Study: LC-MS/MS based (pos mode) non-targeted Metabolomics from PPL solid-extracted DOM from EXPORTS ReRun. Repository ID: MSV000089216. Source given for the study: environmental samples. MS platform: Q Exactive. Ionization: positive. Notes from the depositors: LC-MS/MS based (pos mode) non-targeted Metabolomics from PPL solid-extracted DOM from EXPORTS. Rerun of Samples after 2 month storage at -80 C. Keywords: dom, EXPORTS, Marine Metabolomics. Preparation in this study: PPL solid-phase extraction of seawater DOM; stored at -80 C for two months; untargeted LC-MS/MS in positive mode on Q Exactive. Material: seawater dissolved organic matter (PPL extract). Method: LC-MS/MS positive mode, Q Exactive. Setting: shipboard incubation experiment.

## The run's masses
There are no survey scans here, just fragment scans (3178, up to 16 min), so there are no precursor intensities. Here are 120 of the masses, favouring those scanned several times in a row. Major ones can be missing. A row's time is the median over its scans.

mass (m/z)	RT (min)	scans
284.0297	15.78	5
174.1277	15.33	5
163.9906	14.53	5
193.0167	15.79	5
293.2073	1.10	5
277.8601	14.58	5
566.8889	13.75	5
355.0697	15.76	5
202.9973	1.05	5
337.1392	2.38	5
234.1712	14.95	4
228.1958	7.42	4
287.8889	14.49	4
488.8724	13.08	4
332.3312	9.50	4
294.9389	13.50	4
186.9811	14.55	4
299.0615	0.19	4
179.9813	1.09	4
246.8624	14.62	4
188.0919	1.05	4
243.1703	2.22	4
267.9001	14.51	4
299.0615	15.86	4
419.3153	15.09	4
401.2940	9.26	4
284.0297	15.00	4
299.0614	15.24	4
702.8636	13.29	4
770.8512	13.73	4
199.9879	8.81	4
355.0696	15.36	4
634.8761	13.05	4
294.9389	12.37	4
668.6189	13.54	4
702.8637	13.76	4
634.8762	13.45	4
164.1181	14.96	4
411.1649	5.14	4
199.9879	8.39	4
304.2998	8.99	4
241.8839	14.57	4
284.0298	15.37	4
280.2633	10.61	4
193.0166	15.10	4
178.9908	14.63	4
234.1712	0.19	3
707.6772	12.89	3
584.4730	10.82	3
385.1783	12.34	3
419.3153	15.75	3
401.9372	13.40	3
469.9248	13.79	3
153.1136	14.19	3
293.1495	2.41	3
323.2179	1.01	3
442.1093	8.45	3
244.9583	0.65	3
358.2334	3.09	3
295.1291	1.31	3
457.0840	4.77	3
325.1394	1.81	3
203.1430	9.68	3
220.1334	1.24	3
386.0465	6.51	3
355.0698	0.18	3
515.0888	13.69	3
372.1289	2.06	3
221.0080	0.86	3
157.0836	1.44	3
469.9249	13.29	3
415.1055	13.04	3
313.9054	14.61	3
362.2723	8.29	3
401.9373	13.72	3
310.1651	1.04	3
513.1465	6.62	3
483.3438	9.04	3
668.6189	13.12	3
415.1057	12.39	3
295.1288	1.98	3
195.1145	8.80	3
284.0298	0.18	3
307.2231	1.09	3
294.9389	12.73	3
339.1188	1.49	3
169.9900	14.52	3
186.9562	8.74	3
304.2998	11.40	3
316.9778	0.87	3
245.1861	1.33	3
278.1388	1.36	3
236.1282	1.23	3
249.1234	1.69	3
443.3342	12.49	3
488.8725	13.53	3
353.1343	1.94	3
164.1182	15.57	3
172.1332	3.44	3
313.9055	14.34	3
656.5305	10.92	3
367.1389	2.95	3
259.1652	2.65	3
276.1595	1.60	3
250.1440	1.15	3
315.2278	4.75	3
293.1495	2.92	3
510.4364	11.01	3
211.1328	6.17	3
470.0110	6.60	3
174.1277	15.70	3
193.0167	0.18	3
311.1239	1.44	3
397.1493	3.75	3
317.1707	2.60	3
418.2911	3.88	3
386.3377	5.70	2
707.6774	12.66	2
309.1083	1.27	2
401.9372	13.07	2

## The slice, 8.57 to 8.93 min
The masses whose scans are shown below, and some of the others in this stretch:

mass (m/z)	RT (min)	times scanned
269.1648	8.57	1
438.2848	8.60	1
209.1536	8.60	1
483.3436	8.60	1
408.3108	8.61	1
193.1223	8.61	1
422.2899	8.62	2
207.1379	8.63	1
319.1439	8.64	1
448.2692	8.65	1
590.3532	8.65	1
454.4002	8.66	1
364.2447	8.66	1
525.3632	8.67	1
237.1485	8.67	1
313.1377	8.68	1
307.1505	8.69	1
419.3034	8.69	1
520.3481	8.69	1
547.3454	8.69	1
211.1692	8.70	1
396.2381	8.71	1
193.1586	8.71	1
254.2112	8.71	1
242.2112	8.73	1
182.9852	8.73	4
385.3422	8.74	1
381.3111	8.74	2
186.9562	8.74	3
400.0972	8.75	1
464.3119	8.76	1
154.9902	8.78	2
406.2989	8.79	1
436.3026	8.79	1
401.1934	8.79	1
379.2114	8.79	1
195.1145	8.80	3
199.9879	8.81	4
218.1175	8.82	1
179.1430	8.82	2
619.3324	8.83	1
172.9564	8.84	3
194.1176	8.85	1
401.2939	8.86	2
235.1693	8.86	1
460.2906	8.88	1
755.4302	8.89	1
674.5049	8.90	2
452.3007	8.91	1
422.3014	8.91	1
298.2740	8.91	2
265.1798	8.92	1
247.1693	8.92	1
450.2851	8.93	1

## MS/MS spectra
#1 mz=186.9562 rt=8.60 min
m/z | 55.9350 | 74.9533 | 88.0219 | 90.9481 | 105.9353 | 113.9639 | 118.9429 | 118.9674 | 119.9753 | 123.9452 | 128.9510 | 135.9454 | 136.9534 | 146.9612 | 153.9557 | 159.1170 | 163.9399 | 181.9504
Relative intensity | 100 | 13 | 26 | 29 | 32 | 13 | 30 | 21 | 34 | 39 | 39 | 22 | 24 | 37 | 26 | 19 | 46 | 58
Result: Reads as inorganic or metal-containing ion.

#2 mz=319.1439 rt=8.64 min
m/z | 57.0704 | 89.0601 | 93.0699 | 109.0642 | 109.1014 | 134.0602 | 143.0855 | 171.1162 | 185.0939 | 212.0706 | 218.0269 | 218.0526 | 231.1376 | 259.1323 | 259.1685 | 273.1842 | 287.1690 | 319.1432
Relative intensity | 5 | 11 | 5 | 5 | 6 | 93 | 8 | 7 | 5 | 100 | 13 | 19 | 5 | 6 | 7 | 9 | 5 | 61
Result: Tentative formulas, best first: C20H19N2O2+ 0.59. The first would be C20H18N2O2 as [M+H]+. If C20H19N2O2+: assigned ions: 212.0706 C13H10NO2+, 143.0855 C11H11+, 134.0602 C8H8NO+, 109.1014 C8H13+, 109.0642 C7H9O+, 93.0699 C7H9+, 57.0704 C4H9+.

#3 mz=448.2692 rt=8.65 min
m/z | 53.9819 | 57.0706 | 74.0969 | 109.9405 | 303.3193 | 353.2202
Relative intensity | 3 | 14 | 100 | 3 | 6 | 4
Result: Low-mass fragments fit 74.0969 C4H12N+. Tentative formulas, best first: C25H38NO6+ 0.26.

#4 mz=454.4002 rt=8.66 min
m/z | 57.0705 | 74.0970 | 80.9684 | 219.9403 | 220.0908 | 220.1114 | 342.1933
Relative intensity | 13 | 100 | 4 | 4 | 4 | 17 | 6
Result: Tentative formulas, best first: C26H52N3O3+ 0.51. The first would be C26H51N3O3 as [M+H]+. If C26H52N3O3+: fragments: 74.0970 C4H12N+, 57.0705 C4H9+.

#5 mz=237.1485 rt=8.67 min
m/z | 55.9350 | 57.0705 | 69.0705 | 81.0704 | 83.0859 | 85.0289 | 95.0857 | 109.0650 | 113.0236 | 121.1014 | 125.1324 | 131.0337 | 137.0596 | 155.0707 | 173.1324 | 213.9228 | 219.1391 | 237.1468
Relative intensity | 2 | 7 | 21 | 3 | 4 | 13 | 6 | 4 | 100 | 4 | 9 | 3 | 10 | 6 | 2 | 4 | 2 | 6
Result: Ion formula C14H21O3+; adduct and structure open.
Assigned peaks:
  237.1468 = C14H21O3+ precursor
  155.0707 = C8H11O3+ (loss of C6H10)
  137.0596 = C8H9O2+ (loss of C6H12O)
  125.1324 = C9H17+ (loss of C5H4O3)
  113.0236 = C5H5O3+ (loss of C9H16)
  109.0650 = C7H9O+ (loss of C7H12O2)
  95.0857 = C7H11+ (loss of C7H10O3)
  85.0289 = C4H5O2+ (loss of C10H16O)
  83.0859 = C6H11+ (loss of C8H10O3)
  69.0705 = C5H9+ (loss of C9H12O3)
  57.0705 = C4H9+ (loss of C10H12O3)

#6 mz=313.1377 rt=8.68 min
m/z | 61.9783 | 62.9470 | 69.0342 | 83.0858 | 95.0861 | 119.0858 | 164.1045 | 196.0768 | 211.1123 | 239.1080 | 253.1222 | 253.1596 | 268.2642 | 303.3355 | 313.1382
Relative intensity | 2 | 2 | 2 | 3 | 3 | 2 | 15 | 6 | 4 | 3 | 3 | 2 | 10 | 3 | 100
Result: Low-mass fragments fit 119.0858 C9H11+, 95.0861 C7H11+, 83.0858 C6H11+.

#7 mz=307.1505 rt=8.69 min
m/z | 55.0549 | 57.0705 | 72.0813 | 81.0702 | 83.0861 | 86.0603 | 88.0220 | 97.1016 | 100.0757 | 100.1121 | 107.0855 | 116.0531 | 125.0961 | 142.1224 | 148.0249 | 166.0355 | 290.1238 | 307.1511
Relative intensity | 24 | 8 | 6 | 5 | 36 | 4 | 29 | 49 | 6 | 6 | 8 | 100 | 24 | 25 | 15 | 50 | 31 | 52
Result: Precursor loses NH3 to 290.1238. Tentative formulas, best first: C13H27N2O2S2+ 0.73. The first would be C13H26N2O2S2 as [M+H]+. If C13H27N2O2S2+: fragments: 166.0355 C5H12NOS2+, 148.0249 C5H10NS2+, 142.1224 C8H16NO+, 125.0961 C8H13O+, 116.0531 C5H10NS+, 107.0855 C8H11+, 100.1121 C6H14N+, 100.0757 C5H10NO+, 97.1016 C7H13+, 88.0220 C3H6NS+, 86.0603 C4H8NO+, 83.0861 C6H11+, 81.0702 C6H9+, 72.0813 C4H10N+, 57.0705 C4H9+, 55.0549 C4H7+.

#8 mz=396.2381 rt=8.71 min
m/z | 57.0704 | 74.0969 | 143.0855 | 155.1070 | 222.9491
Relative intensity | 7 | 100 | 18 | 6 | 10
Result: Ion formula probably C21H34NO6+.
Assigned peaks:
  155.1070 = C9H15O2+
  143.0855 = C11H11+
  74.0969 = C4H12N+
  57.0704 = C4H9+

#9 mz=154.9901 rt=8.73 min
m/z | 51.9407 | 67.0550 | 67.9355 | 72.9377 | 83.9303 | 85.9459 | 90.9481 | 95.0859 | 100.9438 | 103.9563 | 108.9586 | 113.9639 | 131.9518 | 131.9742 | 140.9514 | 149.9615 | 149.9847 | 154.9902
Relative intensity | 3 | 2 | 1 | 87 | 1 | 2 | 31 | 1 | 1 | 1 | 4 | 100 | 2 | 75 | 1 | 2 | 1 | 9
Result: Reads as inorganic or metal-containing ion.

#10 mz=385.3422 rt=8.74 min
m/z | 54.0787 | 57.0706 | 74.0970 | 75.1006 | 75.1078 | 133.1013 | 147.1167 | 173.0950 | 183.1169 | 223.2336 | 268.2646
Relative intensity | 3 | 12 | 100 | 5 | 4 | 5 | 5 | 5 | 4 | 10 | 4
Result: Tentative formulas, best first: C22H45N2O3+ 0.55. The first would be C22H44N2O3 as [M+H]+. If C22H45N2O3+: fragments: 268.2646 C17H34NO+, 147.1167 C11H15+, 133.1013 C10H13+, 74.0970 C4H12N+, 57.0706 C4H9+.

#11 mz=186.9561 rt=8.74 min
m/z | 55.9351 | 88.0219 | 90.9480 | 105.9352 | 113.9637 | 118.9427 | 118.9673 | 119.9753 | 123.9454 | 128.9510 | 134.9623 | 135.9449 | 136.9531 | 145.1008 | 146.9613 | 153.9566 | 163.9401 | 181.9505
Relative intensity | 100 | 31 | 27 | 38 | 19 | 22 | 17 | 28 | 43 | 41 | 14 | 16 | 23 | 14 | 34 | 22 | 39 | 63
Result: Reads as inorganic or metal-containing ion.

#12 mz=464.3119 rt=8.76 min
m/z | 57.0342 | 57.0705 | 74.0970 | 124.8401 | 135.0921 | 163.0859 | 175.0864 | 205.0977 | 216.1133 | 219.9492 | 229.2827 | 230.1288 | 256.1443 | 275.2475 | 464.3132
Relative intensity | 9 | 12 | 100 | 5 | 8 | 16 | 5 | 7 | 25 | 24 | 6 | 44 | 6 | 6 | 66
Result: Low-mass fragments fit 135.0921 C8H11N2+, 74.0970 C4H12N+, 57.0705 C4H9+.

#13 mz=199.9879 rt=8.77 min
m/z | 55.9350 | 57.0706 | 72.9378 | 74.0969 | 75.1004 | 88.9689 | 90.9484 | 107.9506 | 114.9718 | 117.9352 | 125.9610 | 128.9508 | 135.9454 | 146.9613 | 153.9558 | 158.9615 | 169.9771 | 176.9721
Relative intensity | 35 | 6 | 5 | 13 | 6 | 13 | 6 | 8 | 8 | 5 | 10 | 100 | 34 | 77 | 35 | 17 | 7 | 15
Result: Reads as inorganic or metal-containing ion.

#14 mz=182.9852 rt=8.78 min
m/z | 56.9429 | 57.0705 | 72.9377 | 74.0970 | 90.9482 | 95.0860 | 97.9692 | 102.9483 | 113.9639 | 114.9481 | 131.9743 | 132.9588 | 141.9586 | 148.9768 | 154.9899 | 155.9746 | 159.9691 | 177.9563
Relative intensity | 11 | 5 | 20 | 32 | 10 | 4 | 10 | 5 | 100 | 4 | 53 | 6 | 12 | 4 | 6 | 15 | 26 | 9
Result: Reads as inorganic or metal-containing ion.

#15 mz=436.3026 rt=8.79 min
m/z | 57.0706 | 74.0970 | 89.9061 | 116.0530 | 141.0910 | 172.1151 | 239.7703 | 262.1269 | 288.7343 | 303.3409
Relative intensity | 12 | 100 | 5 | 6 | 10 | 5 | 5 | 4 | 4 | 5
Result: Low-mass fragments fit 141.0910 C8H13O2+, 74.0970 C4H12N+.

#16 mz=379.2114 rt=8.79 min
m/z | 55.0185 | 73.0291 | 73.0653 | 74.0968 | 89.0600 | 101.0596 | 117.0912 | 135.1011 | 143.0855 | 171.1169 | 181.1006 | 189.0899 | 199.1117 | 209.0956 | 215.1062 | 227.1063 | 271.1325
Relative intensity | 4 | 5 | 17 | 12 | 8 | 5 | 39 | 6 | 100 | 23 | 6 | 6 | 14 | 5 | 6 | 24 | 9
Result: Ion formula probably C21H31O6+.
Assigned peaks:
  215.1062 = C14H15O2+ (loss of C7H16O4)
  199.1117 = C14H15O+ (loss of C7H16O5)
  171.1169 = C13H15+
  143.0855 = C11H11+
  135.1011 = C6H15O3+
  117.0912 = C6H13O2+
  101.0596 = C5H9O2+
  73.0653 = C4H9O+
  73.0291 = C3H5O2+

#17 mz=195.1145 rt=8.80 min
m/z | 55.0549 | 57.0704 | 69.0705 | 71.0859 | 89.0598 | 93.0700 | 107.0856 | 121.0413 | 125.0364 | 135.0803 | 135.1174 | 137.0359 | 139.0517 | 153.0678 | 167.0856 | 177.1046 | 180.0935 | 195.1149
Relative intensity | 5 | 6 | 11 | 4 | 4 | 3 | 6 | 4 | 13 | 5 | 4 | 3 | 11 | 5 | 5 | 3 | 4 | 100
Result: C8H20O3P+; most likely C8H19O3P as [M+H]+. No structure assigned.
Ranked candidates for C8H19O3P [M+H]+:
  0.27 Octylphosphonic acid, CCCCCCCCP(=O)(O)O
  0.73 none of these
Assigned peaks:
  195.1149 = C8H20O3P+ precursor
  153.0678 = C5H14O3P+ (loss of C3H6)
  139.0517 = C4H12O3P+ (loss of C4H8)
  137.0359 = C4H10O3P+ (loss of C4H10)
  125.0364 = C3H10O3P+ (loss of C5H10)
  107.0856 = C8H11+
  93.0700 = C7H9+
  71.0859 = C5H11+ (loss of C3H9O3P)
  69.0705 = C5H9+
  57.0704 = C4H9+ (loss of C4H11O3P)
  55.0549 = C4H7+

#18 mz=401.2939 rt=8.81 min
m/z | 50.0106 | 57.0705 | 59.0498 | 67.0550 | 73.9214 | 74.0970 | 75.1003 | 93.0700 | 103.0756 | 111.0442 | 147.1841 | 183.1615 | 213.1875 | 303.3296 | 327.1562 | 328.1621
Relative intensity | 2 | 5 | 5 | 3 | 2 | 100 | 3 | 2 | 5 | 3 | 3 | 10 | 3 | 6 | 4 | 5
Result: Low-mass fragments fit 74.0970 C4H12N+. Tentative formulas, best first: C28H37N2+ 0.09.

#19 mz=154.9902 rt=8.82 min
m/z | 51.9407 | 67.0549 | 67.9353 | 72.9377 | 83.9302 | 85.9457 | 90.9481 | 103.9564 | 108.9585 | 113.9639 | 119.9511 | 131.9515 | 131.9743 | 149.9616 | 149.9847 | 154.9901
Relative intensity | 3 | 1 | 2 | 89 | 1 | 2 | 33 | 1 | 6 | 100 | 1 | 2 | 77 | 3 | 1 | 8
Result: Reads as inorganic or metal-containing ion.

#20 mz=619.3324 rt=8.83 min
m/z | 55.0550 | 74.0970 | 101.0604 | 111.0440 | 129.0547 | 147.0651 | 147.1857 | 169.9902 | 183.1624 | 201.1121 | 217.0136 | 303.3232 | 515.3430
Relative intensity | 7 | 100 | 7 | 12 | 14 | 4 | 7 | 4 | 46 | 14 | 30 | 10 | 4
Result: Low-mass fragments fit 129.0547 C6H9O3+, 111.0440 C6H7O2+, 101.0604 C5H9O2+, 74.0970 C4H12N+.

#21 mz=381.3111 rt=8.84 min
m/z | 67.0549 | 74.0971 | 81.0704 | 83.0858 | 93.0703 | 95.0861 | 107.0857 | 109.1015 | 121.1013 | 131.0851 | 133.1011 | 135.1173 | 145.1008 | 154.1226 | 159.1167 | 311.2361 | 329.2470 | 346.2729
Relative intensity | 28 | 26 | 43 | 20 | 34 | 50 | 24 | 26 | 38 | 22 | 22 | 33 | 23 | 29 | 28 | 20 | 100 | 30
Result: Ion formula probably C22H41N2O3+. This spectrum alone may not be enough to confirm it.
Assigned peaks:
  159.1167 = C12H15+
  154.1226 = C9H16NO+
  145.1008 = C11H13+
  135.1173 = C10H15+
  133.1011 = C10H13+
  131.0851 = C10H11+
  121.1013 = C9H13+
  109.1015 = C8H13+
  107.0857 = C8H11+
  95.0861 = C7H11+
  93.0703 = C7H9+
  83.0858 = C6H11+
  81.0704 = C6H9+
  74.0971 = C4H12N+
  67.0549 = C5H7+

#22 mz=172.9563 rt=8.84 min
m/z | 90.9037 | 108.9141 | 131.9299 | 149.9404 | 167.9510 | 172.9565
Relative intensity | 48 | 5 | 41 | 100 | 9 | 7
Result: Reads as inorganic or metal-containing ion.

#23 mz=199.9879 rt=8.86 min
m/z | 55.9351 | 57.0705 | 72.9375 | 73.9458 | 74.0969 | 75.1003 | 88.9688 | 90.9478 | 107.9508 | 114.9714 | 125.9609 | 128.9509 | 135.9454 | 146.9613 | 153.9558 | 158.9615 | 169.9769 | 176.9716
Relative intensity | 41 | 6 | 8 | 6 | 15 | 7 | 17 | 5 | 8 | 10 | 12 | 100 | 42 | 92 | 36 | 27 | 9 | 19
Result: Reads as inorganic or metal-containing ion.

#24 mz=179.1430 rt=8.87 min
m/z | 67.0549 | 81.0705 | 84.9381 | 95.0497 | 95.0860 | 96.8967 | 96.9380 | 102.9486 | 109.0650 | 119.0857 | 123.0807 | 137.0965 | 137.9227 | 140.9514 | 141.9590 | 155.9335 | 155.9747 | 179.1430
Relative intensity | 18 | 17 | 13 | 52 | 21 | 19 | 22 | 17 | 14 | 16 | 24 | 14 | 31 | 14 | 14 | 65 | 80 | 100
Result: Ion formula C12H19O+; adduct and structure open. This scan alone may not settle the call.

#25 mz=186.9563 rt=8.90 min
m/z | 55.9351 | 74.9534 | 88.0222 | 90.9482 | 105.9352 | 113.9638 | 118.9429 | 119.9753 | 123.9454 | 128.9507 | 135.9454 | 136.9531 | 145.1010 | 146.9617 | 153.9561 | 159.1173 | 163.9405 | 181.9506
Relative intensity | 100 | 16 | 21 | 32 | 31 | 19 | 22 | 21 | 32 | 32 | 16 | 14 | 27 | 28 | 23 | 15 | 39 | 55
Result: Reads as inorganic or metal-containing ion.

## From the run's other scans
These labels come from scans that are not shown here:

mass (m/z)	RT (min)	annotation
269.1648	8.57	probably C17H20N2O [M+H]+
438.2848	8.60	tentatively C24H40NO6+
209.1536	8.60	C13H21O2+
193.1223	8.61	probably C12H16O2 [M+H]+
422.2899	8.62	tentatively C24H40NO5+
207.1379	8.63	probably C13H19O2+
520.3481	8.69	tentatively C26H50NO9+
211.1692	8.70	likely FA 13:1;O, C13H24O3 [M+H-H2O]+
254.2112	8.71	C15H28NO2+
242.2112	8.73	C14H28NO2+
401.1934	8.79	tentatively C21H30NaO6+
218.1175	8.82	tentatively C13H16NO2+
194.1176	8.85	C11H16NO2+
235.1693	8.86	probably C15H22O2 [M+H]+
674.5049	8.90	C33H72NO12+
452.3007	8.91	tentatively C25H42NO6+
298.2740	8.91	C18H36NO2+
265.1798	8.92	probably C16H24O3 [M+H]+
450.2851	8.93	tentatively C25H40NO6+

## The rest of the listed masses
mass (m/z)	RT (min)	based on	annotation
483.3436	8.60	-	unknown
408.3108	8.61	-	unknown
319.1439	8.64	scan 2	unknown
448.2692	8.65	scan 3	unknown
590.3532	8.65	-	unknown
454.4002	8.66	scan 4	unknown
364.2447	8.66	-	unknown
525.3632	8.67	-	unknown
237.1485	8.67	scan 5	C14H21O3+
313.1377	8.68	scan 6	unknown
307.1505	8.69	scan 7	unknown
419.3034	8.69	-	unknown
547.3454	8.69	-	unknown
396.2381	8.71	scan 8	tentatively C21H34NO6+
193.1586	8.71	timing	probably [M+H-2H2O]+ of the molecule that gives 211.1692 (likely FA 13:1;O)
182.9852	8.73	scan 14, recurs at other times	probably an inorganic or metal-containing ion (perhaps background, or a peak's tail)
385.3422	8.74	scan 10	unknown
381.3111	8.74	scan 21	tentatively C22H41N2O3+
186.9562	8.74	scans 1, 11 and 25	probably an inorganic or metal-containing ion
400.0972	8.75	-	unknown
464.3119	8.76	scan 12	unknown
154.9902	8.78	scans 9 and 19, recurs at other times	probably an inorganic or metal-containing ion (perhaps background, or a peak's tail)
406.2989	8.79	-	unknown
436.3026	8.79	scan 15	unknown
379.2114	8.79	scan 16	tentatively C21H31O6+
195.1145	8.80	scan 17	probably C8H19O3P [M+H]+
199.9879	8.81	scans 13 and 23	probably an inorganic or metal-containing ion
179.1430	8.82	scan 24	probably C12H19O+
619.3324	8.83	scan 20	unknown
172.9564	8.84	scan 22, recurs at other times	probably an inorganic or metal-containing ion (perhaps background, or a peak's tail)
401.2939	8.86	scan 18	unknown
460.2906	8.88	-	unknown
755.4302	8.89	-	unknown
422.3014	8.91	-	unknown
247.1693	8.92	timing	probably [M+H-H2O]+ of the molecule that gives 265.1798 (C16H24O3)

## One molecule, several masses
- At 8.70 min, 2 masses probably come from one molecule, likely FA 13:1;O (C13H24O3): 211.1692 [M+H-H2O]+ and 193.1586 [M+H-2H2O]+.
- At 8.92 min, 2 masses probably come from one molecule, C16H24O3: 265.1798 [M+H]+ and 247.1693 [M+H-H2O]+.